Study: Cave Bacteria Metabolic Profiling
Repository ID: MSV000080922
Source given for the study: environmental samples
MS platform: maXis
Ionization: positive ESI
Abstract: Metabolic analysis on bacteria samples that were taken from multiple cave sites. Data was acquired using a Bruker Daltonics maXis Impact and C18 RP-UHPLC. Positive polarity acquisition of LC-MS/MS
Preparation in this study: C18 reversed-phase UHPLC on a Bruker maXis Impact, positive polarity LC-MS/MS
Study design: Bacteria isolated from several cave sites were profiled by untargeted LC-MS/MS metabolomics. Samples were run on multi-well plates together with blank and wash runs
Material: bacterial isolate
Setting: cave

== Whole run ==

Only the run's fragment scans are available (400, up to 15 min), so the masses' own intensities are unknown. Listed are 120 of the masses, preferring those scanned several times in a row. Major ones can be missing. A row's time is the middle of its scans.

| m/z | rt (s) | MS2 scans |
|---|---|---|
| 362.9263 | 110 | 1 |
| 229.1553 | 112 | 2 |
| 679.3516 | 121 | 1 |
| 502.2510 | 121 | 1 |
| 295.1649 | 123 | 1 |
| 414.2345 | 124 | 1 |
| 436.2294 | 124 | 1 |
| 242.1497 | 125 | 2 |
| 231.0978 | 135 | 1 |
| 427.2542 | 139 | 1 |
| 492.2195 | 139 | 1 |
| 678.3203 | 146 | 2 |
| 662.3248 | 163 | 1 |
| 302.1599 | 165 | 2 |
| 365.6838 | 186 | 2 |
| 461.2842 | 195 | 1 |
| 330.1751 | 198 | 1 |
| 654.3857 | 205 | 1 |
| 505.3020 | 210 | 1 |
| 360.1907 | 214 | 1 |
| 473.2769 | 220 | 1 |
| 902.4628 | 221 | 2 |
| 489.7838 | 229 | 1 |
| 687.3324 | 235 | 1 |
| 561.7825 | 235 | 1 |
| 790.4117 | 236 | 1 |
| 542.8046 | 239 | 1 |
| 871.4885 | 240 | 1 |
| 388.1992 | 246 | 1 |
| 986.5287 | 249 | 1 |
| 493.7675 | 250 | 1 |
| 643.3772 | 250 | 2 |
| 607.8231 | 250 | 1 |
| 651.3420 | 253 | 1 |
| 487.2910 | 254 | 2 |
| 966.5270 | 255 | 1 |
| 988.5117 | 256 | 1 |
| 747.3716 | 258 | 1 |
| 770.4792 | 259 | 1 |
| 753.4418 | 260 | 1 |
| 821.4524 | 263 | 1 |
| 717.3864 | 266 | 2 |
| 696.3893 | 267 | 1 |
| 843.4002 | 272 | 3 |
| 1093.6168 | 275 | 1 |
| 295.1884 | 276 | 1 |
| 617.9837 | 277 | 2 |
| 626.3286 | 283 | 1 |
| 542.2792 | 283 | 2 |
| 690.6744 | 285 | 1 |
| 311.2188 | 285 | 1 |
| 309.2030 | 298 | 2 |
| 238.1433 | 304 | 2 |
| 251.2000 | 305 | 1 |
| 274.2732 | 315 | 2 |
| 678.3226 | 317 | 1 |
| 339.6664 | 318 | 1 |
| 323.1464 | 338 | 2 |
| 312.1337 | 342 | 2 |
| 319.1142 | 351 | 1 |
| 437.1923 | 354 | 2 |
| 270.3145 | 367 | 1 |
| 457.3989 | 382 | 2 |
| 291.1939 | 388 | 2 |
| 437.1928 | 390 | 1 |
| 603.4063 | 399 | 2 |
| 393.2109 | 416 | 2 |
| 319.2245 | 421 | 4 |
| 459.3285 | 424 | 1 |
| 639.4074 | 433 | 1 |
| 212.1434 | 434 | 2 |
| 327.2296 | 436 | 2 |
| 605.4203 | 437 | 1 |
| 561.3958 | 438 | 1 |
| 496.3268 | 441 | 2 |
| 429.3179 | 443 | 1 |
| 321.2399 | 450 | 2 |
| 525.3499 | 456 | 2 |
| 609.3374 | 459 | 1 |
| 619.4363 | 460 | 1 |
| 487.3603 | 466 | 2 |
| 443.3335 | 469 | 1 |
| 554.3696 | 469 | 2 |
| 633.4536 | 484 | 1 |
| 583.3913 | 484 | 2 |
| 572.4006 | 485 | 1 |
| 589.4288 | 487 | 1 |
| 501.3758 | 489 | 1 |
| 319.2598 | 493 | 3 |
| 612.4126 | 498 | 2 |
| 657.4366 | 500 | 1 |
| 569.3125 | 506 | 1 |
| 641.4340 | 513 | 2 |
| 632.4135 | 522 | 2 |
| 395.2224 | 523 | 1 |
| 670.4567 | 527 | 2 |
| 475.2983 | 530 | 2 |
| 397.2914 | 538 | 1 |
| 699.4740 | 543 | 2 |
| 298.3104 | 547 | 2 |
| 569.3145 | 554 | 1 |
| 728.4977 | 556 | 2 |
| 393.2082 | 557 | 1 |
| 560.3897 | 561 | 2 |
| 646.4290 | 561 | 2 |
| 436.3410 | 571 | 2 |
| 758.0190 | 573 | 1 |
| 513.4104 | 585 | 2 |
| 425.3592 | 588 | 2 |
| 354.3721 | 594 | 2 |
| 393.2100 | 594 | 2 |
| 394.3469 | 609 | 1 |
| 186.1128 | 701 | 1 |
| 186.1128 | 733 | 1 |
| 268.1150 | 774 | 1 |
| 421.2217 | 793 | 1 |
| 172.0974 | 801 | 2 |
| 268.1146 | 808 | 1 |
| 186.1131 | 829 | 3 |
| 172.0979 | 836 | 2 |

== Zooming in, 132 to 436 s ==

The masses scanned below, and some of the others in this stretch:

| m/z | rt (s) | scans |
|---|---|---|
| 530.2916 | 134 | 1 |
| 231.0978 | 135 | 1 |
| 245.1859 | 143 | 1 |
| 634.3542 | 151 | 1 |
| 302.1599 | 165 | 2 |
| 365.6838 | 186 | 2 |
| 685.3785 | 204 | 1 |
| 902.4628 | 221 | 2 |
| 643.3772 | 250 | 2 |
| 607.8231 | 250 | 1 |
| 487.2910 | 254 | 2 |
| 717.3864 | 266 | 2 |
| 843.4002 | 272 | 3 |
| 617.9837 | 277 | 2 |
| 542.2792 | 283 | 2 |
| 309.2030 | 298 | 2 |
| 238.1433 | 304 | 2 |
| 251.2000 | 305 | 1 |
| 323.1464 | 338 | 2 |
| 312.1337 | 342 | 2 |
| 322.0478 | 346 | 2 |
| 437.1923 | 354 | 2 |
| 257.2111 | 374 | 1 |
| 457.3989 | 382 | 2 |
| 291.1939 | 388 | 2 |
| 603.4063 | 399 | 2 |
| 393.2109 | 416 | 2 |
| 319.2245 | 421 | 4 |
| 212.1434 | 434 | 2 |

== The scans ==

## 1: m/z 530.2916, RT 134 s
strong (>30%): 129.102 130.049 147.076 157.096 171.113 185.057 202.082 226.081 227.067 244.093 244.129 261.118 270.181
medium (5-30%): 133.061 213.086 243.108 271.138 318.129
C22H40N7O8+; most likely C22H39N7O8 as [M+H]+. No structure assigned. (p = 0.93).
Ranked candidates for C22H39N7O8 [M+H]+: CCC(C)C(N)C(=O)NCC(=O)NC(C(=O)NC(CC(N)=O)C(=O)NC(CCC(N)=O)C(=O)O)C(C)C 0.13 | CC(C)CC(N)C(=O)NCC(=O)NC(C(=O)NC(CC(N)=O)C(=O)NC(CCC(N)=O)C(=O)O)C(C)C (in silico) 0.03 | not listed 0.84

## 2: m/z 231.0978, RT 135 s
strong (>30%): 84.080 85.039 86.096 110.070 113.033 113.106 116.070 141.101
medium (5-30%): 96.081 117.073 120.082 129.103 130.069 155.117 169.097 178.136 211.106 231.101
Neutral losses: C6H10O4 to 85.039. Tentative formulas, best first: C9H15N2O5+ 0.51. The first would be C9H14N2O5 as [M+H]+. Assuming C9H15N2O5+: assigned ions: 141.101 C7H13N2O+, 116.070 C5H10NO2+, 86.096 C5H12N+.

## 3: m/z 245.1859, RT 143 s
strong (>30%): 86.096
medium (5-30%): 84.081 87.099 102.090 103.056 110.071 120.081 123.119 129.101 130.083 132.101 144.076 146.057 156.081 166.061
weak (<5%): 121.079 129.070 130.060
Assigned product ions: 132.101 C6H14NO2+, 129.101 C6H13N2O+, 120.081 C8H10N+, 102.090 C5H12NO+, 86.096 C5H12N+, 84.081 C5H10N+. C12H25N2O3+; most likely C12H24N2O3 as [M+H]+. No structure assigned. (p = 0.90) Likely class: Carboxylic acids and derivatives.

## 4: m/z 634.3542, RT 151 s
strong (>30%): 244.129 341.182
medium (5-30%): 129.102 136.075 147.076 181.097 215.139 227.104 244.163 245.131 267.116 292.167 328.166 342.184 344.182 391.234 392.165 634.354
Fragments: 244.163 C11H22N3O3+, 215.139 C10H19N2O3+, 147.076 C5H11N2O3+, 129.102 C6H13N2O+. C30H48N7O8+; most likely C30H47N7O8 as [M+H]+. No structure assigned. (p = 0.96)

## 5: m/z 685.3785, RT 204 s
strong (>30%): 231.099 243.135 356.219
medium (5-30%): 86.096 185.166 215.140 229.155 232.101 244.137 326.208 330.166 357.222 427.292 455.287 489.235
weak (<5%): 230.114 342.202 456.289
Assigned ions: 229.155 C11H21N2O3+, 215.140 C10H19N2O3+, 185.166 C10H21N2O+, 86.096 C5H12N+. C31H53N6O11+; most likely C31H52N6O11 as [M+H]+. No structure assigned. (p = 0.81) Likely class: Carboxylic acids and derivatives.

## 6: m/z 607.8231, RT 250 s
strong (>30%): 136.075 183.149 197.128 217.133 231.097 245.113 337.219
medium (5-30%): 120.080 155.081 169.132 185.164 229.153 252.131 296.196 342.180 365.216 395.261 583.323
Unknown.

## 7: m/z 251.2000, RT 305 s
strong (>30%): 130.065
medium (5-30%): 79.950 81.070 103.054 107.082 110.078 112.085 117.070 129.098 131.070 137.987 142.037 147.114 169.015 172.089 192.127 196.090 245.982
Neutral losses: C3H9N to 192.127.

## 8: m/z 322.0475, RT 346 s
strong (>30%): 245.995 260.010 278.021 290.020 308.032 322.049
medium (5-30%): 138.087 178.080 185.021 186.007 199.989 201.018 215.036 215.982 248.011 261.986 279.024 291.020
The ion is C19H9NNaO3+. Another ion of the same compound would help confirm this. (p = 0.93)

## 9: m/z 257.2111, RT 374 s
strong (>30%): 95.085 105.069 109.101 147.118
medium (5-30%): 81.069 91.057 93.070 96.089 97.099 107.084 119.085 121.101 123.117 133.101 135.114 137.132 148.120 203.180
Peaks explained: 109.101 C8H13+, 95.085 C7H11+. The ion is C15H29O3+. (p = 0.94)

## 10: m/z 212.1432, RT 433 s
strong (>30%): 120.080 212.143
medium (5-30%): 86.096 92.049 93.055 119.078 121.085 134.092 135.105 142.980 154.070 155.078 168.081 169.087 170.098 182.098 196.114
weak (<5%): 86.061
Fragments: 170.098 C12H12N+, 120.080 C8H10N+, 86.096 C5H12N+. C15H18N+; most likely C15H17N as [M+H]+. No structure assigned. (p = 0.93).
Ranked candidates for C15H17N [M+H]+: N-phenyl-4-propan-2-ylaniline, CC(C)c1ccc(Nc2ccccc2)cc1 0.33 | N-phenyl-3-propan-2-ylaniline, CC(C)c1cccc(Nc2ccccc2)c1 0.03 | not listed 0.64

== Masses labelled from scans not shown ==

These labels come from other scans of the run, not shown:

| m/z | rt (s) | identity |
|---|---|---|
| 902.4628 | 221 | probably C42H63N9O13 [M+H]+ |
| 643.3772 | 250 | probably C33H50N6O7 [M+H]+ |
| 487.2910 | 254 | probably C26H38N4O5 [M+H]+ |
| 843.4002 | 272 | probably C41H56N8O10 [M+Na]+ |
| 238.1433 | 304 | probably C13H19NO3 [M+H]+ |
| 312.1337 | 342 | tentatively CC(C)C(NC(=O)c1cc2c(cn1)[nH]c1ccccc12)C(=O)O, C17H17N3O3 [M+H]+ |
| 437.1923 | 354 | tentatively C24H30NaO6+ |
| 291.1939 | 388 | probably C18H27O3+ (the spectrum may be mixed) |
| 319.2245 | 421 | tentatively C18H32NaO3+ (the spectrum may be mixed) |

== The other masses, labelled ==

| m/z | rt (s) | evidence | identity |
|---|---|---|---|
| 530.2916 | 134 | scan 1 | probably C22H39N7O8 [M+H]+ |
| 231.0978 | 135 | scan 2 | no label |
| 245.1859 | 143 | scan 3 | probably C12H24N2O3 [M+H]+ |
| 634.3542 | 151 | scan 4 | probably C30H47N7O8 [M+H]+ |
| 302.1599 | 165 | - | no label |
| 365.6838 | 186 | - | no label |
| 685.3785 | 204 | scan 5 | probably C31H52N6O11 [M+H]+ |
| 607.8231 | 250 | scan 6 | no label |
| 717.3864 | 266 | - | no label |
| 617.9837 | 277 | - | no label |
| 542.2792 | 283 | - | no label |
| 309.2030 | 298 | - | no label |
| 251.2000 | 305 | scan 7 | no label |
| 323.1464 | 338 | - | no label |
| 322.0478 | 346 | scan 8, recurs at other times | probably C19H9NNaO3+ (perhaps background, or a peak's tail) |
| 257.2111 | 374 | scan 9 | C15H29O3+ |
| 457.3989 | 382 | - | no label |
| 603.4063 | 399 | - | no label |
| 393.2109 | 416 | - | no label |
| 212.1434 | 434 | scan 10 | probably C15H17N [M+H]+ |